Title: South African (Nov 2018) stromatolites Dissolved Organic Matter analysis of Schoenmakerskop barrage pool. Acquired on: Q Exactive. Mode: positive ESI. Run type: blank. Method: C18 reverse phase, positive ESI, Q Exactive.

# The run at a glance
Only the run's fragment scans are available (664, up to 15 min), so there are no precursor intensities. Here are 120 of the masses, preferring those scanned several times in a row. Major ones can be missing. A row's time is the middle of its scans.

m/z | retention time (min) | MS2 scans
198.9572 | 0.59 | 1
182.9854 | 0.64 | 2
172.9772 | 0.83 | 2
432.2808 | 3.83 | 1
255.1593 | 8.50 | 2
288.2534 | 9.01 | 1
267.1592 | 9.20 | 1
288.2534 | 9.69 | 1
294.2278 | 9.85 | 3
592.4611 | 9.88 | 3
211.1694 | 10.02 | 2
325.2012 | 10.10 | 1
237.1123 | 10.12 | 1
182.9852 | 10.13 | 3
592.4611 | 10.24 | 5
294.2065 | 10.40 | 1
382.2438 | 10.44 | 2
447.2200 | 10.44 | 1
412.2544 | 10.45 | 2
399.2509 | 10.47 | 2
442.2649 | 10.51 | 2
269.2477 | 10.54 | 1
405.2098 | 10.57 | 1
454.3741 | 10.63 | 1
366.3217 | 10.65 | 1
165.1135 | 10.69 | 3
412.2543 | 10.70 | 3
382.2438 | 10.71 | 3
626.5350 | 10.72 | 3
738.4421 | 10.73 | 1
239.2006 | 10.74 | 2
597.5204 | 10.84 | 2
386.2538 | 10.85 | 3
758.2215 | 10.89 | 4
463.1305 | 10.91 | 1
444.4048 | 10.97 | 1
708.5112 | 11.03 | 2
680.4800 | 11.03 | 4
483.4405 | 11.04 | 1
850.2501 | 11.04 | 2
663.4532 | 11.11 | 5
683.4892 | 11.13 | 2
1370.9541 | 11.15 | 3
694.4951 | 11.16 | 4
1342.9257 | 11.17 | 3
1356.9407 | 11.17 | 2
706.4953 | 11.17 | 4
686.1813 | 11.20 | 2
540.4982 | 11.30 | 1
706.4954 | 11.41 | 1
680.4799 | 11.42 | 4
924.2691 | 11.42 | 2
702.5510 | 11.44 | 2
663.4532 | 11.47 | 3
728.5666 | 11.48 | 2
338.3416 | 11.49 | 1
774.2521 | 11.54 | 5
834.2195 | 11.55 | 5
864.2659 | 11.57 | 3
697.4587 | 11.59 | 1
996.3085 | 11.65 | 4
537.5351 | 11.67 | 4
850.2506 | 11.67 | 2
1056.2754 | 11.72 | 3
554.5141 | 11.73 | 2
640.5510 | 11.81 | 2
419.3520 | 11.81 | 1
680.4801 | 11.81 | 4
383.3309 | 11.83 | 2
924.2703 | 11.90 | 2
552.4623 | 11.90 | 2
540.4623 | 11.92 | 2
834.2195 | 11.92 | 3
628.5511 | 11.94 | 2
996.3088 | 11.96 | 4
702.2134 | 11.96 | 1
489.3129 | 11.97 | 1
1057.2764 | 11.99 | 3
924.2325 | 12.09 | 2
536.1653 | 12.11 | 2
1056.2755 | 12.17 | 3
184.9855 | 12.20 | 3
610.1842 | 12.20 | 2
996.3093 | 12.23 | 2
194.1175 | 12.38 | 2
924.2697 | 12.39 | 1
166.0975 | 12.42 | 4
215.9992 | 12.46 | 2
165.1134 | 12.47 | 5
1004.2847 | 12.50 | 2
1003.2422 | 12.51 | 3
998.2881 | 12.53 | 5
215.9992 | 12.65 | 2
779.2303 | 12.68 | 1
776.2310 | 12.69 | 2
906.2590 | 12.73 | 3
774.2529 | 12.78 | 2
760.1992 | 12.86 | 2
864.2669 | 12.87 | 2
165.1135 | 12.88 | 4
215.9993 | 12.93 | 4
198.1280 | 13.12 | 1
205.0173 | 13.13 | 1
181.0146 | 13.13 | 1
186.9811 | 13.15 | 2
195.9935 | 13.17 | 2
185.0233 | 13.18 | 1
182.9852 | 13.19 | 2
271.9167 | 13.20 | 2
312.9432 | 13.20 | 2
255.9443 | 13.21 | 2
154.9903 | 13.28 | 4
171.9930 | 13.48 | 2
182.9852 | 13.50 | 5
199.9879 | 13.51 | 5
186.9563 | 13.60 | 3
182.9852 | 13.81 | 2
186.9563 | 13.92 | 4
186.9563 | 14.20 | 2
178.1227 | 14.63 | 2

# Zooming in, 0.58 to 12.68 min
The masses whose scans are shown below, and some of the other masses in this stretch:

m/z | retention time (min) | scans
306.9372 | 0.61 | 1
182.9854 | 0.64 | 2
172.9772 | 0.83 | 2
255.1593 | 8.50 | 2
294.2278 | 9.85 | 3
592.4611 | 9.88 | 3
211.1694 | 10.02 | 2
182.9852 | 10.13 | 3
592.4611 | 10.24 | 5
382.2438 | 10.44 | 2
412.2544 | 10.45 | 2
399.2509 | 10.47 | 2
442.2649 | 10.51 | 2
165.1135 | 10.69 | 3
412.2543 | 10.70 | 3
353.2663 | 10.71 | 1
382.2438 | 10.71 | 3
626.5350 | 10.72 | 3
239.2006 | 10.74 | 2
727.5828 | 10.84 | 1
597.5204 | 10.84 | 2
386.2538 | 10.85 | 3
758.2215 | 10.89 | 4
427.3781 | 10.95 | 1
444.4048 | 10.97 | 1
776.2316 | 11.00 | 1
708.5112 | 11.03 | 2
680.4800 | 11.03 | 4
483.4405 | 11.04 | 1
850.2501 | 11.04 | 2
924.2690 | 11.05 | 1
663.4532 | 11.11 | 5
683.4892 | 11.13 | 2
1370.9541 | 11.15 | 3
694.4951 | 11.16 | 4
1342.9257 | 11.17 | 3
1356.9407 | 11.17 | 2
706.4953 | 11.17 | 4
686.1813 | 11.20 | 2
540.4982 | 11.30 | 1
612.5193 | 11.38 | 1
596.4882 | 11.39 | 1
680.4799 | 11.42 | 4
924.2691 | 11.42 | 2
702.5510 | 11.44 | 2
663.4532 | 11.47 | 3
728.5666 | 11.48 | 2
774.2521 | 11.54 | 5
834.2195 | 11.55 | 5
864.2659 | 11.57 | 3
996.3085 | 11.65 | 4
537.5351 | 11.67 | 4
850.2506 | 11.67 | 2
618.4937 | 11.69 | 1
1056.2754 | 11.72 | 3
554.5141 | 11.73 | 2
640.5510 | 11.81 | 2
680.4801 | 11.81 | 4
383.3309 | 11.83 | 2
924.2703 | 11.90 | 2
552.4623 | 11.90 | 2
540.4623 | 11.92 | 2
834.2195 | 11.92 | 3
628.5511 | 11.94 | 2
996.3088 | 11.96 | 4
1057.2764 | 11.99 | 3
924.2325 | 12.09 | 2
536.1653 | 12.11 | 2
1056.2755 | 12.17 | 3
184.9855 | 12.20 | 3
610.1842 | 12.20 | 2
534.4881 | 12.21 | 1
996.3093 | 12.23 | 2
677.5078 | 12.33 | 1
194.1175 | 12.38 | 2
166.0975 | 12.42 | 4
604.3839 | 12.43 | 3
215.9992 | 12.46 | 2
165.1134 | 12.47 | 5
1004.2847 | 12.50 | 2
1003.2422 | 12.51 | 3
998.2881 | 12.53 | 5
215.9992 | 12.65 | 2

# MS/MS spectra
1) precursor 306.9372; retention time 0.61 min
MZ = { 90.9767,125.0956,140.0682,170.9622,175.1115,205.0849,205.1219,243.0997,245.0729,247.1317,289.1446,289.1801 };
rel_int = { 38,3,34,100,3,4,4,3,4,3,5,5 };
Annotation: Reads as inorganic or metal-containing ion.

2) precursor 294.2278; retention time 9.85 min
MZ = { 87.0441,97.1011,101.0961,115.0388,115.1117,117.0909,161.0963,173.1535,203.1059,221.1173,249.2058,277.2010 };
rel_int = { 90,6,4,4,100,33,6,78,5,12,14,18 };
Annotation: Likely formula C14H28O5 ([M+NH4]+, ion C14H32NO5+).
Assigned peaks:
277.2010: C14H29O5+ (loss of NH3)
249.2058: C13H29O4+ (loss of CH3NO)
173.1535: C10H21O2+
161.0963: C11H13O+
117.0909: C6H13O2+
115.1117: C7H15O+
115.0388: C5H7O3+
101.0961: C6H13O+
97.1011: C7H13+
87.0441: C4H7O2+
Structure candidates for C14H28O5 [M+NH4]+, most likely first:
0.09 2-[2-(2-butoxypropoxy)propoxy]propyl formate, CCCCOC(C)COC(C)COC(C)COC=O
0.07 CCCCOCC(C)OCC(C)OCC(C)OC=O (in silico)
0.03 CCCCOCCCOCCCOCCCOC=O (in silico)
0.03 2-[2-(2-butan-2-yloxypropoxy)propoxy]propyl formate, CCC(C)OC(C)COC(C)COC(C)COC=O
0.78 none of these

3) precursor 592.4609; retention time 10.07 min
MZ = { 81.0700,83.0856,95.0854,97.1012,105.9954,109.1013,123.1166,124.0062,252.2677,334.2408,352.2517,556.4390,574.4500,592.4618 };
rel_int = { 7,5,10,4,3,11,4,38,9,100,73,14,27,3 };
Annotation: Likely formula C32H65NO6S ([M+H]+, ion C32H66NO6S+). Likely class: Fatty Acyls.
Assigned peaks:
592.4618: C32H66NO6S+ precursor
574.4500: C32H64NO5S+ (loss of H2O)
556.4390: C32H62NO4S+ (loss of 2 H2O)
352.2517: C17H38NO4S+
334.2408: C17H36NO3S+
252.2677: C17H34N+
124.0062: C2H6NO3S+
123.1166: C9H15+
109.1013: C8H13+
95.0854: C7H11+
83.0856: C6H11+
81.0700: C6H9+
Structure candidates for C32H65NO6S [M+H]+, most likely first:
0.23 CC(C)CCCCCCCCCCCC(O)C(CS(=O)(=O)O)NC(=O)C(O)CCCCCCCCCCC(C)C
0.03 CCCCCCCCCCCCCCC(O)C(CS(=O)(=O)O)NC(=O)C(O)CCCCCCCCCCCCC
0.74 none of these

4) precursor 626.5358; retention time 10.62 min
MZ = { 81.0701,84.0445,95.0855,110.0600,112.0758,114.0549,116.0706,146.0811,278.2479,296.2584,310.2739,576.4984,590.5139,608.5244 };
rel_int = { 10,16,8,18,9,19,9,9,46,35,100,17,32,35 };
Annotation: The ion is C37H72NO6+.
Assigned peaks:
608.5244: C37H70NO5+ (loss of H2O)
590.5139: C37H68NO4+ (loss of 2 H2O)
576.4984: C36H66NO4+
310.2739: C19H36NO2+
296.2584: C18H34NO2+
278.2479: C18H32NO+
146.0811: C6H12NO3+
116.0706: C5H10NO2+
114.0549: C5H8NO2+
112.0758: C6H10NO+
110.0600: C6H8NO+
95.0855: C7H11+
84.0445: C4H6NO+
81.0701: C6H9+

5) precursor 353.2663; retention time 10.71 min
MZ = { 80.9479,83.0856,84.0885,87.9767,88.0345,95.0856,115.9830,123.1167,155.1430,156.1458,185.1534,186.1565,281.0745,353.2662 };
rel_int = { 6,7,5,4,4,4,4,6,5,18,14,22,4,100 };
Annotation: Ion formula probably C19H38NaO4+. This ion alone may not settle the call.

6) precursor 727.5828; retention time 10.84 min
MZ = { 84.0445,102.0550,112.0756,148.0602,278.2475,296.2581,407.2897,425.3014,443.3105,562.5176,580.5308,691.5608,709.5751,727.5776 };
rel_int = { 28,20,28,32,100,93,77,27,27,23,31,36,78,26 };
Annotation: Likely formula C41H78N2O8 ([M+H]+, ion C41H79N2O8+).
Assigned peaks:
727.5776: C41H79N2O8+ precursor
709.5751: C41H77N2O7+ (loss of H2O)
691.5608: C41H75N2O6+ (loss of 2 H2O)
580.5308: C36H70NO4+
562.5176: C36H68NO3+
443.3105: C23H43N2O6+
425.3014: C23H41N2O5+
296.2581: C18H34NO2+
278.2475: C18H32NO+
148.0602: C5H10NO4+
112.0756: C6H10NO+
102.0550: C4H8NO2+
84.0445: C4H6NO+

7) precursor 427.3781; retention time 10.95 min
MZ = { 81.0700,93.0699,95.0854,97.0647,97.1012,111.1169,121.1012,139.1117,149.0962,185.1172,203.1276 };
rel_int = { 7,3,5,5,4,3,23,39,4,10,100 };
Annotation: Likely formula C26H50O4 ([M+H]+, ion C26H51O4+). Likely class: Fatty Acyls.
Assigned peaks:
203.1276: C10H19O4+
185.1172: C10H17O3+
149.0962: C10H13O+
139.1117: C9H15O+
121.1012: C9H13+
97.1012: C7H13+
97.0647: C6H9O+
95.0854: C7H11+
81.0700: C6H9+
Structure candidates for C26H50O4 [M+H]+, most likely first:
0.23 bis (2ethylhexyl) sebacate, CCCCC(CC)COC(=O)CCCCCCCCC(=O)OCC(CC)CCCC
0.09 Dioctyl sebacate, CCCCCCCCOC(=O)CCCCCCCCC(=O)OCCCCCCCC
0.05 10-O-(2-ethylhexyl) 1-O-octyl decanedioate, CCCCCCCCOC(=O)CCCCCCCCC(=O)OCC(CC)CCCC
0.04 bis(6-methylheptyl) decanedioate, CC(C)CCCCCOC(=O)CCCCCCCCC(=O)OCCCCCC(C)C
0.59 none of these

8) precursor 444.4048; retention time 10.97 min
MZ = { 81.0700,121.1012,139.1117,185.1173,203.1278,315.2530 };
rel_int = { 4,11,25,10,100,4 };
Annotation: Appears at about the same time as scan 7, and the two masses fit one molecule, C26H50O4, as [M+H]+ there and [M+NH4]+ here. So this ion is probably C26H54NO4+.
Assigned peaks:
203.1278: C10H19O4+
185.1173: C10H17O3+
139.1117: C9H15O+
121.1012: C9H13+
81.0700: C6H9+

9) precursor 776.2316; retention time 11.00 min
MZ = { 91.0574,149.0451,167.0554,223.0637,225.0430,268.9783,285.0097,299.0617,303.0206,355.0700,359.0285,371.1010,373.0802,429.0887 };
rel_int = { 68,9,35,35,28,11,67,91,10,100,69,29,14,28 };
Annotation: Reads as siloxane background ion.

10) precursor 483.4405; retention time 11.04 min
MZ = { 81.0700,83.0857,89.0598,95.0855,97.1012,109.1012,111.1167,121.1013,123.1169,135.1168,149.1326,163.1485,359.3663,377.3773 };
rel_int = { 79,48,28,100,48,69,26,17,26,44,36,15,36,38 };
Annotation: Likely formula C30H58O4 ([M+H]+, ion C30H59O4+). Likely class: Glycerolipids.
Assigned peaks:
377.3773: C26H49O+
163.1485: C12H19+
149.1326: C11H17+
135.1168: C10H15+
123.1169: C9H15+
121.1013: C9H13+
111.1167: C8H15+
109.1012: C8H13+
97.1012: C7H13+
95.0855: C7H11+
83.0857: C6H11+
81.0700: C6H9+

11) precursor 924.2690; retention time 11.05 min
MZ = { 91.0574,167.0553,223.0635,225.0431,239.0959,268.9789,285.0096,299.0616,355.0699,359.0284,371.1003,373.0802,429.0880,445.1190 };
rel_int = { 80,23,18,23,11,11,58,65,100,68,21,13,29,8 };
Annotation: Reads as siloxane background ion.

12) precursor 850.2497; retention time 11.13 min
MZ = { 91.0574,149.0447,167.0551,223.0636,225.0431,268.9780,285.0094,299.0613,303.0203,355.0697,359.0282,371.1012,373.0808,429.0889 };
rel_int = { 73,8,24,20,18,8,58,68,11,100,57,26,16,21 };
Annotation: Reads as siloxane background ion.

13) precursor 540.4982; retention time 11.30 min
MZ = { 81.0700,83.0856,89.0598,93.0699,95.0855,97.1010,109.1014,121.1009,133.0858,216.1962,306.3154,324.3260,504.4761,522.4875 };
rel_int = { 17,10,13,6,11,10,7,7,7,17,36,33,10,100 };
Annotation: The ion is C33H66NO4+.
Assigned peaks:
522.4875: C33H64NO3+ (loss of H2O)
504.4761: C33H62NO2+ (loss of 2 H2O)
324.3260: C21H42NO+
306.3154: C21H40N+
216.1962: C12H26NO2+
121.1009: C9H13+
109.1014: C8H13+
97.1010: C7H13+
95.0855: C7H11+
93.0699: C7H9+
83.0856: C6H11+
81.0700: C6H9+

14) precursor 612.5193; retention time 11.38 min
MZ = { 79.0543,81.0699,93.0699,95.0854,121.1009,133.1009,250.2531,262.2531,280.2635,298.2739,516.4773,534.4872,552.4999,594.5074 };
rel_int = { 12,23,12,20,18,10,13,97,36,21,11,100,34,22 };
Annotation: Likely formula C36H69NO6 ([M+H]+, ion C36H70NO6+).
Assigned peaks:
594.5074: C36H68NO5+ (loss of H2O)
552.4999: C34H66NO4+ (loss of C2H4O2)
534.4872: C34H64NO3+ (loss of C2H6O3)
516.4773: C34H62NO2+
298.2739: C18H36NO2+
280.2635: C18H34NO+
262.2531: C18H32N+
250.2531: C17H32N+
133.1009: C10H13+
121.1009: C9H13+
95.0854: C7H11+
93.0699: C7H9+
81.0699: C6H9+
79.0543: C6H7+

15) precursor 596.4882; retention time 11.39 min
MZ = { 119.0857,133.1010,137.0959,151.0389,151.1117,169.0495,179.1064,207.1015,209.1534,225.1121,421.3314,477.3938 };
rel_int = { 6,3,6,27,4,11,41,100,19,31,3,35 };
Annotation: Likely formula C35H62O6 ([M+NH4]+, ion C35H66NO6+).
Assigned peaks:
477.3938: C30H53O4+
225.1121: C12H17O4+
209.1534: C13H21O2+
207.1015: C12H15O3+
179.1064: C11H15O2+
169.0495: C8H9O4+
151.0389: C8H7O3+
137.0959: C9H13O+
119.0857: C9H11+

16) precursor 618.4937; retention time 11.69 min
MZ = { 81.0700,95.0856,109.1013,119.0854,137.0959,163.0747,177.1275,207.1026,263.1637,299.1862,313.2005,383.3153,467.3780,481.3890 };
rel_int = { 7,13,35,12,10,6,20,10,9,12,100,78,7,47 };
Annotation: Small ions: 119.0854 C9H11+, 109.1013 C8H13+, 95.0856 C7H11+, 81.0700 C6H9+.

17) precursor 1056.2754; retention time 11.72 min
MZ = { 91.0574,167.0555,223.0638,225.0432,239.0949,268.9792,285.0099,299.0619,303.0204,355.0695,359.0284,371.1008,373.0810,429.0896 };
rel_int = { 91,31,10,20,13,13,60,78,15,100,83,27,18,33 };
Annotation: Reads as siloxane background ion.

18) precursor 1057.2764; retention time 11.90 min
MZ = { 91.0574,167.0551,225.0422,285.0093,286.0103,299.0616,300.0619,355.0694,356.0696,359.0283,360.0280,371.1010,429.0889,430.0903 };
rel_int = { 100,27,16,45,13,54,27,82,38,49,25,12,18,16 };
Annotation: Reads as siloxane background ion.

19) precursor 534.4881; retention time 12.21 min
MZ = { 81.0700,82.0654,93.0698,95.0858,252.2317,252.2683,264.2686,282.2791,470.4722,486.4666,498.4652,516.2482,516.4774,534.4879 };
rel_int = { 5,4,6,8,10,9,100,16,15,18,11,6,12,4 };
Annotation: Fragments are those of a ceramide. Mass fits Cer 18:1;O2/16:2, C34H63NO3, as [M+H]+.
Assigned peaks:
534.4879: C34H64NO3+ precursor
516.4774: C34H62NO2+ (loss of H2O)
498.4652: C34H60NO+ (loss of 2 H2O)
486.4666: C33H60NO+ (loss of CH4O2)
470.4722: C33H60N+ (loss of CH2O2 + H2O)
282.2791: C18H36NO+
264.2686: C18H34N+
252.2683: C17H34N+
252.2317: C16H30NO+
95.0858: C7H11+
93.0698: C7H9+
82.0654: C5H8N+
81.0700: C6H9+

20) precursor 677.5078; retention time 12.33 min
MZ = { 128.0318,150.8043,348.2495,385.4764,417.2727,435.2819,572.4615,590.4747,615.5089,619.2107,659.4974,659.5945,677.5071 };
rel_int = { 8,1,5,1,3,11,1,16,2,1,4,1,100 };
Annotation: Likely formula C37H70N2O7 ([M+Na]+, ion C37H70N2NaO7+). Likely class: Carboxylic acids and derivatives.
Assigned peaks:
677.5071: C37H70N2NaO7+ precursor
659.4974: C37H68N2NaO6+ (loss of H2O)
615.5089: C36H68N2NaO4+ (loss of CH2O3)
590.4747: C34H65NNaO5+ (loss of C3H5NO2)
435.2819: C22H40N2NaO5+
417.2727: C22H38N2NaO4+
348.2495: C19H35NNaO3+
128.0318: C3H7NNaO3+
Structure candidates for C37H70N2O7 [M+Na]+, most likely first:
0.48 CC(C)CCCCCCCCCCCC(=O)OC(CCCCCCCCCCCC(C)C)CC(=O)NCC(=O)NC(CO)C(=O)O
0.07 NAGlySer 15:0/17:0, CCCCCCCCCCCCCCC(=O)OC(CCCCCCCC)CCCCCCCC(=O)NCC(=O)NC(CO)C(=O)O
0.05 CCCC(C)CCCCCCCCCC(CC(=O)NCC(=O)NC(CO)C(=O)O)OC(=O)CCCCCCCCCCCC(C)C
0.40 none of these

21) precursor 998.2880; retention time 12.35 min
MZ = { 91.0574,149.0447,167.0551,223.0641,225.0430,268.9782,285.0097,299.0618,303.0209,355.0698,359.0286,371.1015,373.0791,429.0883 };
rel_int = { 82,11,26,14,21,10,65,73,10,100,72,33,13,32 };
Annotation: Reads as siloxane background ion.

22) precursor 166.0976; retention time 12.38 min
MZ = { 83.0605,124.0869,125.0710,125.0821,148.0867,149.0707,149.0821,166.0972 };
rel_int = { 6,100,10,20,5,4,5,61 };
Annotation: Likely formula C8H11N3O ([M+H]+, ion C8H12N3O+).
Assigned peaks:
166.0972: C8H12N3O+ precursor
148.0867: C8H10N3+ (loss of H2O)
125.0710: C6H9N2O+ (loss of C2H3N)
124.0869: C6H10N3+ (loss of C2H2O)
83.0605: C4H7N2+ (loss of C4H5NO)
Structure candidates for C8H11N3O [M+H]+, most likely first:
0.09 N-(2,5-dimethylpyrimidin-4-yl)acetamide, CC(=O)Nc1nc(C)ncc1C (in silico)
0.04 CC(=O)Nc1cnc(C)nc1C (in silico)
0.04 CC(=O)Nc1nc(C)cnc1C (in silico)
0.83 none of these

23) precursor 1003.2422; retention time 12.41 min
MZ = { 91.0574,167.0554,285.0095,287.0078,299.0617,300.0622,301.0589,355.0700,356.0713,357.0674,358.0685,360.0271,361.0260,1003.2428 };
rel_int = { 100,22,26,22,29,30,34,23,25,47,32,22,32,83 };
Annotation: Reads as siloxane background ion. A better scan would help confirm this.

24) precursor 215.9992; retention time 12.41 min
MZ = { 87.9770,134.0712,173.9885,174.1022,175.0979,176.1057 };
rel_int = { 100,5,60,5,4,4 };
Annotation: Mass differences fit C2H2O to 173.9885.

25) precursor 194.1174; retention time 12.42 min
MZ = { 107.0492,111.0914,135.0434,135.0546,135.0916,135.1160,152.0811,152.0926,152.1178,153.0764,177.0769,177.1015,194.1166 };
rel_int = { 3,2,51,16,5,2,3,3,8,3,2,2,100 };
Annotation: Ion formula probably C11H16NO2+.
Assigned peaks:
194.1166: C11H16NO2+ precursor
135.0434: C8H7O2+ (loss of C3H9N)
107.0492: C7H7O+ (loss of C4H9NO)
Structure candidates for C11H16NO2 [M]+, most likely first:
0.26 (4-carboxyphenyl)methyl-trimethylazanium, C[N+](C)(C)Cc1ccc(C(=O)O)cc1
0.74 none of these

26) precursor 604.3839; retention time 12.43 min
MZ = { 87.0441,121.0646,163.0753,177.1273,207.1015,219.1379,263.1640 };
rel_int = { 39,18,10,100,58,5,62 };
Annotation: Likely Cc1cc(CCC(=O)OCCOCCOCCOC(=O)CCc2cc(C)c(O)c(C(C)(C)C)c2)cc(C(C)(C)C)c1O (C34H50O8, [M+NH4]+). Likely class: Benzene and substituted derivatives.
Assigned peaks:
263.1640: C16H23O3+ (*CCOC(=O)CCc1cc(C)c(O)c(C(C)(C)C)c1)
219.1379: C14H19O2+ (*C(=O)CCc1cc(C)c(O)c(C(C)(C)C)c1)
207.1015: C12H15O3+
177.1273: C12H17O+ (*Cc1cc(C)c(O)c(C(C)(C)C)c1)
163.0753: C10H11O2+
121.0646: C8H9O+
87.0441: C4H7O2+
Structure candidates for C34H50O8 [M+NH4]+, most likely first:
0.85 Cc1cc(CCC(=O)OCCOCCOCCOC(=O)CCc2cc(C)c(O)c(C(C)(C)C)c2)cc(C(C)(C)C)c1O
0.15 none of these

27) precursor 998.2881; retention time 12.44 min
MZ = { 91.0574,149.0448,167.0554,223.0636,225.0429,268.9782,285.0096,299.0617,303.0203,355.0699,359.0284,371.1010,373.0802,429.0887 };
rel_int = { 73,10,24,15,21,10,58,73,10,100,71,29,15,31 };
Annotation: Reads as siloxane background ion.

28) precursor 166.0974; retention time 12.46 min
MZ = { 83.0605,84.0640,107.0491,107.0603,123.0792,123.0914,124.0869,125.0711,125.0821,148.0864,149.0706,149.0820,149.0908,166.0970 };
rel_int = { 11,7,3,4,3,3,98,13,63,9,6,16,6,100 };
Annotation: Likely formula C8H11N3O ([M+H]+, ion C8H12N3O+).
Assigned peaks:
166.0970: C8H12N3O+ precursor
149.0706: C8H9N2O+ (loss of NH3)
148.0864: C8H10N3+ (loss of H2O)
125.0711: C6H9N2O+ (loss of C2H3N)
124.0869: C6H10N3+ (loss of C2H2O)
107.0603: C6H7N2+ (loss of C2H5NO)
83.0605: C4H7N2+ (loss of C4H5NO)
Structure candidates for C8H11N3O [M+H]+, most likely first:
0.09 N-(2,5-dimethylpyrimidin-4-yl)acetamide, CC(=O)Nc1nc(C)ncc1C (in silico)
0.04 CC(=O)Nc1cnc(C)nc1C (in silico)
0.04 CC(=O)Nc1nc(C)cnc1C (in silico)
0.83 none of these

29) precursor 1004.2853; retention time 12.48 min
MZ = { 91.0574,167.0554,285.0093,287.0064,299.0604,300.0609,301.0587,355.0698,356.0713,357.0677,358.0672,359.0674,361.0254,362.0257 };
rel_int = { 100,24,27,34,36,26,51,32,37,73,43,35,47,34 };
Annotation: Unknown.

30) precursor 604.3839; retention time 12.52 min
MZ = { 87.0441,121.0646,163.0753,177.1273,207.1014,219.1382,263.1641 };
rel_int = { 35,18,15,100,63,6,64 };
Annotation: Likely Cc1cc(CCC(=O)OCCOCCOCCOC(=O)CCc2cc(C)c(O)c(C(C)(C)C)c2)cc(C(C)(C)C)c1O (C34H50O8, [M+NH4]+). Likely class: Benzene and substituted derivatives.
Assigned peaks:
263.1641: C16H23O3+ (*CCOC(=O)CCc1cc(C)c(O)c(C(C)(C)C)c1)
219.1382: C14H19O2+ (*C(=O)CCc1cc(C)c(O)c(C(C)(C)C)c1)
207.1014: C12H15O3+
177.1273: C12H17O+ (*Cc1cc(C)c(O)c(C(C)(C)C)c1)
163.0753: C10H11O2+
121.0646: C8H9O+
87.0441: C4H7O2+
Structure candidates for C34H50O8 [M+NH4]+, most likely first:
0.84 Cc1cc(CCC(=O)OCCOCCOCCOC(=O)CCc2cc(C)c(O)c(C(C)(C)C)c2)cc(C(C)(C)C)c1O
0.16 none of these

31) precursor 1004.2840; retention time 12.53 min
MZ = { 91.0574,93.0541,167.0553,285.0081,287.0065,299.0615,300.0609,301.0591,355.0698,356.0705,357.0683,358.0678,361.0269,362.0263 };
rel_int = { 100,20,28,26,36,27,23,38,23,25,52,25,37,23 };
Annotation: Small ions: 93.0541 C3H9O3+.

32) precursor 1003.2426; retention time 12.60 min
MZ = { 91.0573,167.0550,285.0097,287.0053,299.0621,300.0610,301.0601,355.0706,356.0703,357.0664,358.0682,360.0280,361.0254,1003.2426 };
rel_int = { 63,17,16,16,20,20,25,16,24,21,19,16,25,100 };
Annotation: Reads as siloxane background ion. A better scan would help confirm this.

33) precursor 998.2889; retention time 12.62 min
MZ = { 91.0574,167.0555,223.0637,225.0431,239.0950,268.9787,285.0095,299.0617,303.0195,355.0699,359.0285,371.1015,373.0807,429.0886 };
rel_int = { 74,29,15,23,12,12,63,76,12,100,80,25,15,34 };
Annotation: Reads as siloxane background ion.

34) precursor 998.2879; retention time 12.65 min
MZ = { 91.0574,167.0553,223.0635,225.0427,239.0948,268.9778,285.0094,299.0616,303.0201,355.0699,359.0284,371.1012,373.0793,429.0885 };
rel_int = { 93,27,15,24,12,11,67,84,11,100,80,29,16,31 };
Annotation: Reads as siloxane background ion.

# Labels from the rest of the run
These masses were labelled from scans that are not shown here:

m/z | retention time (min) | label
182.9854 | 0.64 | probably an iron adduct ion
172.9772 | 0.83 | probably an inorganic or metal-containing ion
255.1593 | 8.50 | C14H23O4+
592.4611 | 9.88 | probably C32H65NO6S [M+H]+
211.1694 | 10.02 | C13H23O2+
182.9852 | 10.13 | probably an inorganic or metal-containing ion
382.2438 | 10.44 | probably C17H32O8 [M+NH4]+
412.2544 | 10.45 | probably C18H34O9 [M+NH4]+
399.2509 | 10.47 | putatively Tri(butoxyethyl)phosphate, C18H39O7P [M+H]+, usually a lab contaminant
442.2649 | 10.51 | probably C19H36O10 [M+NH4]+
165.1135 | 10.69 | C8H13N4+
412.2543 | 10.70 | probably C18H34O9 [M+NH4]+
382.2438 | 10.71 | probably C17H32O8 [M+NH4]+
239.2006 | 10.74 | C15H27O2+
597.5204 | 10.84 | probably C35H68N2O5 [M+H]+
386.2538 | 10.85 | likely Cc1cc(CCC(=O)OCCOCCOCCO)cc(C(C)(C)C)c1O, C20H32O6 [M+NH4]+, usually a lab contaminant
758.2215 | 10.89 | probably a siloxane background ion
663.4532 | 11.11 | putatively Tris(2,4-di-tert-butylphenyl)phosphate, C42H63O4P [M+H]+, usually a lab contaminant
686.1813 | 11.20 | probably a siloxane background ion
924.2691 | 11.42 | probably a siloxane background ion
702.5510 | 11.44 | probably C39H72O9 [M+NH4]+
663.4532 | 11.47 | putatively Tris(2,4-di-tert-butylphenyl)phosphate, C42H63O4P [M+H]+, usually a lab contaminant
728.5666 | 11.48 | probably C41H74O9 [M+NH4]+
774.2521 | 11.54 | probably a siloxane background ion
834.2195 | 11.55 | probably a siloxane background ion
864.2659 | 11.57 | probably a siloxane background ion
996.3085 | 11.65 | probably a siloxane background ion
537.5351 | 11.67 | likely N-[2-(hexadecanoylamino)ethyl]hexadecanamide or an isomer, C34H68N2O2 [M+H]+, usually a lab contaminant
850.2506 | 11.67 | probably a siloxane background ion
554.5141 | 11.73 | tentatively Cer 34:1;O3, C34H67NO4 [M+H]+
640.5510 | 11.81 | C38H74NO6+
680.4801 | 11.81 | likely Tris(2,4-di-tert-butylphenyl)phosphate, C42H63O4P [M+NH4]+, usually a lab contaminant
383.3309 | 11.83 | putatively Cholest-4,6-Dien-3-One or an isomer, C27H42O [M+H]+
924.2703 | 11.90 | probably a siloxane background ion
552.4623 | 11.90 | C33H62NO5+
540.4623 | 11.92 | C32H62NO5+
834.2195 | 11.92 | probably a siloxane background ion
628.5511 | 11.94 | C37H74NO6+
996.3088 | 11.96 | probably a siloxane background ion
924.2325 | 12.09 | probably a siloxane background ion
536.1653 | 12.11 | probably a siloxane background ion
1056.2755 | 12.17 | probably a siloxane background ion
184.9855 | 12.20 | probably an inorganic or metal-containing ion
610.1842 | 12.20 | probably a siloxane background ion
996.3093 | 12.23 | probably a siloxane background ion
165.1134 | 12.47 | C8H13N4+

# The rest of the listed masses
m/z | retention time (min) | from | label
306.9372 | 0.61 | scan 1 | probably an inorganic or metal-containing ion
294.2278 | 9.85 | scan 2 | probably C14H28O5 [M+NH4]+
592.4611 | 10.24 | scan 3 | probably C32H65NO6S [M+H]+
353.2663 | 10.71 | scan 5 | tentatively C19H38NaO4+
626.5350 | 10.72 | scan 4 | C37H72NO6+
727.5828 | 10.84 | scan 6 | probably C41H78N2O8 [M+H]+
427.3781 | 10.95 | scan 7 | probably C26H50O4 [M+H]+
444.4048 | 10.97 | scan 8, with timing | probably [M+NH4]+ of the molecule that gives 427.3781 (C26H50O4)
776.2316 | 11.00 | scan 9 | probably a siloxane background ion
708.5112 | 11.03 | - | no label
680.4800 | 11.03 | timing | probably [M+NH4]+ of the molecule that gives 663.4532 (putatively Tris(2,4-di-tert-butylphenyl)phosphate), usually a lab contaminant
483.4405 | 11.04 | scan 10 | probably C30H58O4 [M+H]+
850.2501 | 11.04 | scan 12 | probably a siloxane background ion
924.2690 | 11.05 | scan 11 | probably a siloxane background ion
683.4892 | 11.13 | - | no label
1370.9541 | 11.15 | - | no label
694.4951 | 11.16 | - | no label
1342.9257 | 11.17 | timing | probably [2M+NH4]+ of the molecule that gives 663.4532 (putatively Tris(2,4-di-tert-butylphenyl)phosphate), usually a lab contaminant
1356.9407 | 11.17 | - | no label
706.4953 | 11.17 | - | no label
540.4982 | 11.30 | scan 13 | C33H66NO4+
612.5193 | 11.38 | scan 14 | probably C36H69NO6 [M+H]+
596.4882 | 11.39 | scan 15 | probably C35H62O6 [M+NH4]+
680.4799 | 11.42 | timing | probably [M+NH4]+ of the molecule that gives 663.4532 (putatively Tris(2,4-di-tert-butylphenyl)phosphate), usually a lab contaminant
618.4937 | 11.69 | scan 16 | no label
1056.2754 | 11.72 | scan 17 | probably a siloxane background ion
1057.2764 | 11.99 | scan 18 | probably a siloxane background ion
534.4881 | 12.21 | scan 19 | Cer 18:1;O2/16:2, C34H63NO3 [M+H]+
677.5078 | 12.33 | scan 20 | probably C37H70N2O7 [M+Na]+
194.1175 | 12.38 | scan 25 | tentatively C11H16NO2+
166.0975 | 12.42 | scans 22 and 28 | probably C8H11N3O [M+H]+
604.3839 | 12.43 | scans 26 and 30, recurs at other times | likely Cc1cc(CCC(=O)OCCOCCOCCOC(=O)CCc2cc(C)c(O)c(C(C)(C)C)c2)cc(C(C)(C)C)c1O, C34H50O8 [M+NH4]+, usually a lab contaminant (perhaps background, or a peak's tail)
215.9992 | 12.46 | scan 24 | no label
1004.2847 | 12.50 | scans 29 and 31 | no label
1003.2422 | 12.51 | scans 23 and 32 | probably a siloxane background ion
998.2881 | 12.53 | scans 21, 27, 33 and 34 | probably a siloxane background ion
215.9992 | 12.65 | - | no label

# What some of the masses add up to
- At 10.95 min, 2 masses probably come from one molecule, C26H50O4: 427.3781 [M+H]+ and 444.4048 [M+NH4]+.
- At 11.11 min, 3 masses probably come from one molecule, putatively Tris(2,4-di-tert-butylphenyl)phosphate (C42H63O4P), usually a lab contaminant: 663.4532 [M+H]+, 680.4800 [M+NH4]+ and 1342.9257 [2M+NH4]+.
- At 11.47 min, 2 masses probably come from one molecule, putatively Tris(2,4-di-tert-butylphenyl)phosphate (C42H63O4P), usually a lab contaminant: 663.4532 [M+H]+ and 680.4799 [M+NH4]+.